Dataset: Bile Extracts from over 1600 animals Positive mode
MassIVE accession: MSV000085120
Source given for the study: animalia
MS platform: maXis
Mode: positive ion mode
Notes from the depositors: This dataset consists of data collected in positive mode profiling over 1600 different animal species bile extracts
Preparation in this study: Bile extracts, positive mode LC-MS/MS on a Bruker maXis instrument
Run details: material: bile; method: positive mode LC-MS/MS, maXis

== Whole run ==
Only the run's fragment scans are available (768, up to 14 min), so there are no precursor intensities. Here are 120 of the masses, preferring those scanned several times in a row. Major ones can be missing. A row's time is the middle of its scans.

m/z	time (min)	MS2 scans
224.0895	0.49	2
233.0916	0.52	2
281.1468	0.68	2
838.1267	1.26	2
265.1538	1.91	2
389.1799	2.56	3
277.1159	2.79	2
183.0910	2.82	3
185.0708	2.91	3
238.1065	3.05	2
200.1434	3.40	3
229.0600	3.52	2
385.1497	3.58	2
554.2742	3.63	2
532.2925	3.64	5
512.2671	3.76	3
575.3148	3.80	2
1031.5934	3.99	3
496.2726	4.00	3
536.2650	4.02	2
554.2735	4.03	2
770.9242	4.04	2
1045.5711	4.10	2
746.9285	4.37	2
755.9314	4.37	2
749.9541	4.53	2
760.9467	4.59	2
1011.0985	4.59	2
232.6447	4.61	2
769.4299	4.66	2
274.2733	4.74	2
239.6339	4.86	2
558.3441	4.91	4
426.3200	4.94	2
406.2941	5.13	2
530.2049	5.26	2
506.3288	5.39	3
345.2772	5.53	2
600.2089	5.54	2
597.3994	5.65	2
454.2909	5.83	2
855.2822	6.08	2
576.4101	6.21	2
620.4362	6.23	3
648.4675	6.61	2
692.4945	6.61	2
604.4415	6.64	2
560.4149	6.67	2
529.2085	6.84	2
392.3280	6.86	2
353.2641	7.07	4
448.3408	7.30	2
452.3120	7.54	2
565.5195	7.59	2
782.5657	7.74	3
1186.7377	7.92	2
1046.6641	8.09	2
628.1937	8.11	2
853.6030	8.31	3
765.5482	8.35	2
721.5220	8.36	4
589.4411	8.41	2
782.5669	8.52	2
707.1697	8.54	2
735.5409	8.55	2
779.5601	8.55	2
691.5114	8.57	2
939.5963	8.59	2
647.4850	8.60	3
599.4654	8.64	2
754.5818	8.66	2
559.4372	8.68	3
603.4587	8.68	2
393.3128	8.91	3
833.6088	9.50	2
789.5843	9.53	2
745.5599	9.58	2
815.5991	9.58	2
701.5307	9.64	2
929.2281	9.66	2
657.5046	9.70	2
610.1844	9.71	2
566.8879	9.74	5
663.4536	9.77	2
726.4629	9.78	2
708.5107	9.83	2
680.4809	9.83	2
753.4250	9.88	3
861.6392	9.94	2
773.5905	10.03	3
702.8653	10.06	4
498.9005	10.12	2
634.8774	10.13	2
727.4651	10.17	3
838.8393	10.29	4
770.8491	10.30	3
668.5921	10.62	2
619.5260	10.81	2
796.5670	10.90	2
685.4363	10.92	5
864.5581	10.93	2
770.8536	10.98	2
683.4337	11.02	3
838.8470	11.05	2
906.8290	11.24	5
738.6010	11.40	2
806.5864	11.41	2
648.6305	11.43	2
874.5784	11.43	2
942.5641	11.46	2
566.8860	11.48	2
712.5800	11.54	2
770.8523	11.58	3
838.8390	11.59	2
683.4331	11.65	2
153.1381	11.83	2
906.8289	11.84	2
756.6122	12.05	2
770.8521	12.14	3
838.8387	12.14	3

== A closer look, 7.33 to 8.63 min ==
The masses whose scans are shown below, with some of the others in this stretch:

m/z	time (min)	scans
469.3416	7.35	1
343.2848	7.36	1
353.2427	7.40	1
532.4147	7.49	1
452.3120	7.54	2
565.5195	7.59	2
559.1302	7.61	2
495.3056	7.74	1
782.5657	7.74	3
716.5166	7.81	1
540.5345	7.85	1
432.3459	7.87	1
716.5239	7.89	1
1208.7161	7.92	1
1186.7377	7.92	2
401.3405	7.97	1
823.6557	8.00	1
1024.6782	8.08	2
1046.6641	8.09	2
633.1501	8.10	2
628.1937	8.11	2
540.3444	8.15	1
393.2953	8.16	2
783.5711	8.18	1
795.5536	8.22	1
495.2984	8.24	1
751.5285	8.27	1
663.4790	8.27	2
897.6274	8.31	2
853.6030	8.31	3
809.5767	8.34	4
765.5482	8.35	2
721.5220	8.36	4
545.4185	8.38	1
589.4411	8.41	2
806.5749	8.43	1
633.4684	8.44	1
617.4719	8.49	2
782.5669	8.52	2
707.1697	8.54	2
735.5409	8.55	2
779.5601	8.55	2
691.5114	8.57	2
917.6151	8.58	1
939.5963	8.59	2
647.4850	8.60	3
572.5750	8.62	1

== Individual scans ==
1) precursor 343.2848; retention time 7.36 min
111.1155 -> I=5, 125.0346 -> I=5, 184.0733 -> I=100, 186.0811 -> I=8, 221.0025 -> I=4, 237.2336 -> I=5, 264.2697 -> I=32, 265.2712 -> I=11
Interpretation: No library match. Tentative formulas, best first: C21H35N4+, score 0.42.

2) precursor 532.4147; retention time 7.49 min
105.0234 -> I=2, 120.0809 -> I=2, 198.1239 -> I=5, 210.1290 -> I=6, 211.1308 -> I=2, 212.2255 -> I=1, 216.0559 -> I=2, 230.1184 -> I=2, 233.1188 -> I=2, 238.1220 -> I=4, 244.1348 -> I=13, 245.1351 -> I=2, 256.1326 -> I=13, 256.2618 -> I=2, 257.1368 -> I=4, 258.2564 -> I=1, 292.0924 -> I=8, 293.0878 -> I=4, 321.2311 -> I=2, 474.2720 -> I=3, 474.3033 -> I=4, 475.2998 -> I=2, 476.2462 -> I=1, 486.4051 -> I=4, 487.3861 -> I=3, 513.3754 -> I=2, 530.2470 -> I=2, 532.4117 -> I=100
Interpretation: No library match. No confident formula. Mass differences fit CH2O2 to 486.4051. Small ions: 120.0809 C8H10N+.

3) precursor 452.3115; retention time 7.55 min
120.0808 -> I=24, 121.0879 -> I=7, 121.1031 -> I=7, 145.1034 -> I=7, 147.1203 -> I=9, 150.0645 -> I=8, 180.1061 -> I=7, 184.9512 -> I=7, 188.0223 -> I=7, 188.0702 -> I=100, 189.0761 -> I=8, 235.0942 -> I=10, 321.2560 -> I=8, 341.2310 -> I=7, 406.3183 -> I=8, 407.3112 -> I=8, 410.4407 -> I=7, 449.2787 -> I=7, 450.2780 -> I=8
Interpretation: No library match. Tentative formulas, best first: C22H47NO6P+, score 0.18. Small ions: 120.0808 C8H10N+.

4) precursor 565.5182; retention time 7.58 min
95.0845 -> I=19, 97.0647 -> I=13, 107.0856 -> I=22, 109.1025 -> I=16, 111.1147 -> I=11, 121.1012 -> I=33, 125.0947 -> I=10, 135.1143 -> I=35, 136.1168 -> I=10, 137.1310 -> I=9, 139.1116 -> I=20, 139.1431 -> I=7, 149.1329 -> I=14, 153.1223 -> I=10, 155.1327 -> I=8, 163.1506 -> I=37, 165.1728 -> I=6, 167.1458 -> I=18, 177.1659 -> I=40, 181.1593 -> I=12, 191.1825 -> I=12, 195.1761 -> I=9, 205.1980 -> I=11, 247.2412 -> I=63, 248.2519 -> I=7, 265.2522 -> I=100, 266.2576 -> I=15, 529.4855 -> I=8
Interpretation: Ion formula C36H69O4+; adduct and structure open. (p = 0.94) Class: Fatty Acyls. A better scan would help confirm this.

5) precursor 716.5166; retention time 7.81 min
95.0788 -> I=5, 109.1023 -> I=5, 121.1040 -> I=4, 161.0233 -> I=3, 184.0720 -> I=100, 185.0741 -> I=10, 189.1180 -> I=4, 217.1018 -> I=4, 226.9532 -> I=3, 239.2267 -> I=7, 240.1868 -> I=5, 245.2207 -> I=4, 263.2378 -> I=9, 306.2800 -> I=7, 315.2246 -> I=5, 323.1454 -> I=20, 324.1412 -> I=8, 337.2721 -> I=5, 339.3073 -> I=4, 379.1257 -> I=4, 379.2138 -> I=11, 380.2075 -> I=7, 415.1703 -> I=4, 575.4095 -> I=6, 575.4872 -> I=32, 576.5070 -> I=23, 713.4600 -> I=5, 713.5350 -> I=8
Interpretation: Best ion formula, uncertain: C39H75NO8P+.

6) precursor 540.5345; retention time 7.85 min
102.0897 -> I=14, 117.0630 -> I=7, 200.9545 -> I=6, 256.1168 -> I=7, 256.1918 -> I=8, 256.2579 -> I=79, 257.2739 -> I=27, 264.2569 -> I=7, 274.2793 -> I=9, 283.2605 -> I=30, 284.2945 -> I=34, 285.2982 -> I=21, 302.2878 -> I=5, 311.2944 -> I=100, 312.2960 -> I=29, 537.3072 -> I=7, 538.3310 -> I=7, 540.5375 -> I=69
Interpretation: Best ion formula, uncertain: C34H70NO3+. A better scan would help confirm this. (p = 0.76)

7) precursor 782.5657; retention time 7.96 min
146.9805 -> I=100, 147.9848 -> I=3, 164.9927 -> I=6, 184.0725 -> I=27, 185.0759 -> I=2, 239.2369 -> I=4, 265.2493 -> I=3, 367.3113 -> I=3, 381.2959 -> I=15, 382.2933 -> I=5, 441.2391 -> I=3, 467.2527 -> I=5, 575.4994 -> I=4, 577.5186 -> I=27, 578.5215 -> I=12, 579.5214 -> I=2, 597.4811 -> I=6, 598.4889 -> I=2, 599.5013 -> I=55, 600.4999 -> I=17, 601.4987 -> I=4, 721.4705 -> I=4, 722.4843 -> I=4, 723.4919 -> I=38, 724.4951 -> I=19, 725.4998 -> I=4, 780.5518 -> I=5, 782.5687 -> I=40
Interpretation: Likely the lipid PC 34:1 (C42H82NO8P, [M+Na]+). (p = 0.84)

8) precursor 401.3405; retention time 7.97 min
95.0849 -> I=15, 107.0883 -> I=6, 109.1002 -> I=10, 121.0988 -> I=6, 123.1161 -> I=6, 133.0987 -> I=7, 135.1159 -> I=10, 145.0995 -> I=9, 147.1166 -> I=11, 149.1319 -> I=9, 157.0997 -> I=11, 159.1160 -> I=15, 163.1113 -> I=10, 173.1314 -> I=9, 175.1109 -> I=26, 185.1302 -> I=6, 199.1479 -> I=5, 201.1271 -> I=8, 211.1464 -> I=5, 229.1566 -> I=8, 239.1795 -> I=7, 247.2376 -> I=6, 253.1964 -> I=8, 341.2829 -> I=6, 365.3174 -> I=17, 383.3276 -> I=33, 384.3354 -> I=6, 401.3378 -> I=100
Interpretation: Ion formula C27H45O2+; adduct and structure open. (p = 0.97). Class: Steroids and steroid derivatives. A better scan would help confirm this.
Candidates for C27H44O2 [M+H]+, with the chance of each:
alfacalcidol, C=C1C(=CC=C2CCCC3(C)C2CCC3C(C)CCCC(C)C)CC(O)CC1O 0.32
Calcidiol, C=C1CCC(O)CC1=CC=C1CCCC2(C)C1CCC2C(C)CCCC(C)(C)O 0.07
7-Dehydrocholesterol 5,6-oxide, CC(C)CCCC(C)C1CCC2C3=CC4OC45CC(O)CCC5(C)C3CCC21C 0.06
other 0.55

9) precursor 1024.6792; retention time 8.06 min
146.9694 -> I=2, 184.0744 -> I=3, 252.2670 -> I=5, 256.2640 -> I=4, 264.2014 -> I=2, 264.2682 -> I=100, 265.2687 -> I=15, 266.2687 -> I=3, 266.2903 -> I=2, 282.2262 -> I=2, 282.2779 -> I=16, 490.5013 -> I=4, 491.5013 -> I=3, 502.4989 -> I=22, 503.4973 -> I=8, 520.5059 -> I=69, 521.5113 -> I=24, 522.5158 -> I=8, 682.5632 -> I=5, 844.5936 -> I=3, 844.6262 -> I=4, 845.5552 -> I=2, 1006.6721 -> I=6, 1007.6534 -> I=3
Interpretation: Ion C52H98NO18+, likely [M+H]+ of C52H97NO18; structure open. (p = 0.95). Class: Sphingolipids.
Candidates for C52H97NO18 [M+H]+, with the chance of each:
CCCCCCCCCCCCCC=CC(O)C(COC1OC(CO)C(OC2OC(CO)C(OC3OC(CO)C(O)C(O)C3O)C(O)C2O)C(O)C1O)NC(=O)CCCCCCCCCCCCCCC 0.29
iGb3Cer d18:1/16:0, CCCCCCCCCCCCCC=CC(O)C(COC1OC(CO)C(OC2OC(CO)C(O)C(OC3OC(CO)C(O)C(O)C3O)C2O)C(O)C1O)NC(=O)CCCCCCCCCCCCCCC 0.09
CCCCCCCCCCCCCC=CC(O)C(COC1OC(COC2OC(COC3OC(CO)C(O)C(O)C3O)C(O)C(O)C2O)C(O)C(O)C1O)NC(=O)CCCCCCCCCCCCCCC 0.05
other 0.57

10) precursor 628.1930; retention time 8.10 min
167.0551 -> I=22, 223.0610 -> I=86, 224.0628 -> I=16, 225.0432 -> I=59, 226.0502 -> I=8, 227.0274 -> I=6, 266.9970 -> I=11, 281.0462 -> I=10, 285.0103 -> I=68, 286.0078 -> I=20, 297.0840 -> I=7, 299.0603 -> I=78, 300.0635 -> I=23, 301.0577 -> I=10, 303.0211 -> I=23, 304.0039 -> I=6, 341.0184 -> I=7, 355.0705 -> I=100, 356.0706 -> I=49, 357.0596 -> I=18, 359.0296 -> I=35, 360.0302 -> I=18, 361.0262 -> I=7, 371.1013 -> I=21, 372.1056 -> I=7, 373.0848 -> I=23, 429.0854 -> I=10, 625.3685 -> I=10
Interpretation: Reads as siloxane background ion. (p = 0.95)

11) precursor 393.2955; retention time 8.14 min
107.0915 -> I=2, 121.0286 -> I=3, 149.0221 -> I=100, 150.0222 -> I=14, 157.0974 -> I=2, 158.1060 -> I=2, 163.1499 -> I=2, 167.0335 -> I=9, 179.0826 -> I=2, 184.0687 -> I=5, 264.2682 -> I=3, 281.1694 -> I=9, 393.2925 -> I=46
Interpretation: Ion C22H42NaO4+, likely [M+Na]+ of C22H42O4; structure open.

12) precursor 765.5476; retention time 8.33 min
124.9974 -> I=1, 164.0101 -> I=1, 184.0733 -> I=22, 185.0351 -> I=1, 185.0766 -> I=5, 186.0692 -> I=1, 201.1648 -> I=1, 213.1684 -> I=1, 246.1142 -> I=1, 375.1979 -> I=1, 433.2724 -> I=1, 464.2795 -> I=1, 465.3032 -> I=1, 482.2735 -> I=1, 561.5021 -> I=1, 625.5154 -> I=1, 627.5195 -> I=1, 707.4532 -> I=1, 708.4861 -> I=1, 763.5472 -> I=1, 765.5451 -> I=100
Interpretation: Best ion formula, uncertain: C43H78N2O7P+. A better scan would help confirm this. (p = 0.54)

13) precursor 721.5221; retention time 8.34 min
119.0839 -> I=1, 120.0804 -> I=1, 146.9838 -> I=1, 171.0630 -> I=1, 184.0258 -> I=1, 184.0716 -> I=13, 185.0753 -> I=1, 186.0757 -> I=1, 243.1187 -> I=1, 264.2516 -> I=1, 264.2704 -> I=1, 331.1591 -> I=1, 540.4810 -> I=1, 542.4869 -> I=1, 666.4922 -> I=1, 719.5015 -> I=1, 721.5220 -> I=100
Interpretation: Best ion formula, uncertain: C41H74N2O6P+. A better scan would help confirm this. (p = 0.52)

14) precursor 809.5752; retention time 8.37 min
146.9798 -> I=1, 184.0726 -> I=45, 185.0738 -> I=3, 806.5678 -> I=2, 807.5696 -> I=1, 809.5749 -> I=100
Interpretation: Best ion formula, uncertain: C45H82N2O8P+. A better scan would help confirm this. (p = 0.54)

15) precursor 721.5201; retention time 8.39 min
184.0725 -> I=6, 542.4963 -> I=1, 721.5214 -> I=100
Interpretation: A weak lead: SM 36:6;O2, C41H73N2O6P, [M+H]+. A better scan would help confirm this. (p = 0.68)

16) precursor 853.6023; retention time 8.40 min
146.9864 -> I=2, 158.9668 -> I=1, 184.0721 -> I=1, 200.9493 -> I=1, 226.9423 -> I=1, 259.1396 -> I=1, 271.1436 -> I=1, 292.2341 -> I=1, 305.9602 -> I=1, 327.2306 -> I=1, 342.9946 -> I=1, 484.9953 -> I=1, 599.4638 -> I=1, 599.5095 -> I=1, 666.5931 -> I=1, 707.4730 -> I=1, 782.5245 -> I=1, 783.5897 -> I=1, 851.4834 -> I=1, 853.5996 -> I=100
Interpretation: Best ion formula, uncertain: C47H86N2O9P+.

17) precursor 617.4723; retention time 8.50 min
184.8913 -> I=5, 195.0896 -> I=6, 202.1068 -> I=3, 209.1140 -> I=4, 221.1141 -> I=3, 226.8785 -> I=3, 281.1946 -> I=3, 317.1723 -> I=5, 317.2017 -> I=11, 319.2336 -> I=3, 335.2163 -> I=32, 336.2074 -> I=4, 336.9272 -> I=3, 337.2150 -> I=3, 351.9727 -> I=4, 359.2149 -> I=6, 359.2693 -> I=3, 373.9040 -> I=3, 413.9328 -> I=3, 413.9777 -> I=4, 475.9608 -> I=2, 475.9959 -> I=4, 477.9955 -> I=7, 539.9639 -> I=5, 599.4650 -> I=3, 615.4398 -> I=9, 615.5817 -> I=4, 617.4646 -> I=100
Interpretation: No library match. Tentative formulas, best first: C33H65N2O8+, score 0.17.

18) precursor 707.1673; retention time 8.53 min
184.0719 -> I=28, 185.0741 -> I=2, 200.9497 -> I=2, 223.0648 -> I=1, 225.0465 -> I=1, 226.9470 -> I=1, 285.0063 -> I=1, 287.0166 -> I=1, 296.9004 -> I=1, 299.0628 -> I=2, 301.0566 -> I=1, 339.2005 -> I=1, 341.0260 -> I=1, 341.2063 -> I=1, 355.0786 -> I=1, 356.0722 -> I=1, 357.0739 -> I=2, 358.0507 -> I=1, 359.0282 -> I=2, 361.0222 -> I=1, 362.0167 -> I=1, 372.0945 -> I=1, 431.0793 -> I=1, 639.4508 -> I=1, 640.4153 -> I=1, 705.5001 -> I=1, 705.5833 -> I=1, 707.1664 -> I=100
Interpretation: Reads as siloxane background ion. A better scan would help confirm this. (p = 0.93)

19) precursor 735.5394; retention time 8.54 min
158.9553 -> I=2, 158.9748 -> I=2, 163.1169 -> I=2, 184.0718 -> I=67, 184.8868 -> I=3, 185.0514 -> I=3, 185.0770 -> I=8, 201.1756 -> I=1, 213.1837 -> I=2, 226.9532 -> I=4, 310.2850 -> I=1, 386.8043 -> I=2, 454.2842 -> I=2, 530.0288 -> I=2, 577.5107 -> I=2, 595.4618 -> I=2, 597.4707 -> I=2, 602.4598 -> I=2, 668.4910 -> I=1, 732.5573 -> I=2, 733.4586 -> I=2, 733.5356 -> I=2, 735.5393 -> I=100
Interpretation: A weak lead: SM 37:6;O2, C42H75N2O6P, [M+H]+. A better scan would help confirm this. (p = 0.64)

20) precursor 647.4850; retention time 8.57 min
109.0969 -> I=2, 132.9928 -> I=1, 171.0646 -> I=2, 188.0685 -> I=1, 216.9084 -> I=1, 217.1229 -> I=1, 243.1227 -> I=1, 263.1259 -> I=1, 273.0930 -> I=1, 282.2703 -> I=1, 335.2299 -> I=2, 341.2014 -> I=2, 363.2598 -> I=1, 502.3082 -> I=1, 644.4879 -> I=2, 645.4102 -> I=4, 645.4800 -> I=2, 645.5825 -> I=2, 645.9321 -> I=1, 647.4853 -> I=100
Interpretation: Ion formula C37H68NaO7+; adduct and structure open. A better scan would help confirm this.

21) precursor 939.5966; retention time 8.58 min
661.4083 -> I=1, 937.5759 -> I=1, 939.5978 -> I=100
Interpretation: Best ion formula, uncertain: C51H88O13P+. A better scan would help confirm this.

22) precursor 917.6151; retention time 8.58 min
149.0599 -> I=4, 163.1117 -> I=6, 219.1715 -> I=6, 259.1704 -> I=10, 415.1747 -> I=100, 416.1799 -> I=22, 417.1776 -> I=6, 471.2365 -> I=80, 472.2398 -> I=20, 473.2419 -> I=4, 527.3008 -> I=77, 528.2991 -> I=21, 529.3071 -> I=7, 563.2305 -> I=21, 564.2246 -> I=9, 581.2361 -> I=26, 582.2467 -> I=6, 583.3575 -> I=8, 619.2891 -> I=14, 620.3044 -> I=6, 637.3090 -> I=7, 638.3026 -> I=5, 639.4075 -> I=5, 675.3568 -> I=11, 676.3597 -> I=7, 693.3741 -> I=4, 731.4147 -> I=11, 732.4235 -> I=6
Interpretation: [M+H]+ of C56H84O10, probably CC(C)(C)c1cc(CCC(=O)OCC(CO)(COC(=O)CCc2cc(C(C)(C)C)c(O)c(C(C)(C)C)c2)COC(=O)CCc2cc(C(C)(C)C)c(O)c(C(C)(C)C)c2)cc(C(C)(C)C)c1O. (p = 0.70).
Candidates for C56H84O10 [M+H]+, with the chance of each:
CC(C)(C)c1cc(CCC(=O)OCC(CO)(COC(=O)CCc2cc(C(C)(C)C)c(O)c(C(C)(C)C)c2)COC(=O)CCc2cc(C(C)(C)C)c(O)c(C(C)(C)C)c2)cc(C(C)(C)C)c1O 0.70
other 0.30

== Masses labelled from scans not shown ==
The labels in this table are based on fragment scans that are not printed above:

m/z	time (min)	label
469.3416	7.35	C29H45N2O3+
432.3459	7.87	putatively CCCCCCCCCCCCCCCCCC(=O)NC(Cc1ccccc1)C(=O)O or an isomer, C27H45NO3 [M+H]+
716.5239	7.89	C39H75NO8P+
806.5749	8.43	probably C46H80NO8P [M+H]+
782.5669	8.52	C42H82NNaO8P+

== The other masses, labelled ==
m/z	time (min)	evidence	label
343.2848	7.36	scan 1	not assigned
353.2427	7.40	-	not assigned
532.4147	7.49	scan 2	not assigned
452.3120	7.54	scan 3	not assigned
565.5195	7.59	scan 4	probably C36H69O4+
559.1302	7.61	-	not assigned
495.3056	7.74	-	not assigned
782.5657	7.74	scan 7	likely PC 34:1, C42H82NO8P [M+Na]+
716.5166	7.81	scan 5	tentatively C39H75NO8P+
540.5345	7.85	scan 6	tentatively C34H70NO3+
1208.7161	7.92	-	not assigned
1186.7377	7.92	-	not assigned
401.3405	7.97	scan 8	probably C27H45O2+
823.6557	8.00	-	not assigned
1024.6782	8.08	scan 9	probably C52H97NO18 [M+H]+
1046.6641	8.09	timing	probably [M+Na]+ of the molecule that gives 1024.6782 (C52H97NO18)
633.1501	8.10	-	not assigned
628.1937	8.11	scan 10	probably a siloxane background ion
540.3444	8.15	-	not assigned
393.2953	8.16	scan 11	probably C22H42O4 [M+Na]+
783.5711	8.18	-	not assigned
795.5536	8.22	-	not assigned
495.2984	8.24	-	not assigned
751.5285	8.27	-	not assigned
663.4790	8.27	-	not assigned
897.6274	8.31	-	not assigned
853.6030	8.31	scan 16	tentatively C47H86N2O9P+
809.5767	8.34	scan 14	tentatively C45H82N2O8P+
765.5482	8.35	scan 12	tentatively C43H78N2O7P+
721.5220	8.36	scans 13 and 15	tentatively SM 36:6;O2, C41H73N2O6P [M+H]+
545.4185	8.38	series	probably a PEG-type polymer or detergent, one of a series with steps of C2H4O
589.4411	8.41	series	probably a PEG-type polymer or detergent, one of a series with steps of C2H4O
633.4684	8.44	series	probably a PEG-type polymer or detergent, one of a series with steps of C2H4O
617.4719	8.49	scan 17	not assigned
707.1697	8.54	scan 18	probably a siloxane background ion
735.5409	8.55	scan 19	tentatively SM 37:6;O2, C42H75N2O6P [M+H]+
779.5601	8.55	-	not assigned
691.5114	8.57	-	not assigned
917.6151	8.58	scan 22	likely CC(C)(C)c1cc(CCC(=O)OCC(CO)(COC(=O)CCc2cc(C(C)(C)C)c(O)c(C(C)(C)C)c2)COC(=O)CCc2cc(C(C)(C)C)c(O)c(C(C)(C)C)c2)cc(C(C)(C)C)c1O, C56H84O10 [M+H]+, usually a lab contaminant
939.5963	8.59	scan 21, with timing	tentatively C51H88O13P+, though it may just be [M+Na]+ of the molecule that gives 917.6151 (C56H84O10), usually a lab contaminant
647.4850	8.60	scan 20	probably C37H68NaO7+
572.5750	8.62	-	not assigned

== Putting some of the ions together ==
- At 8.08 min, 2 masses probably come from one molecule, C52H97NO18: 1024.6782 [M+H]+ and 1046.6641 [M+Na]+.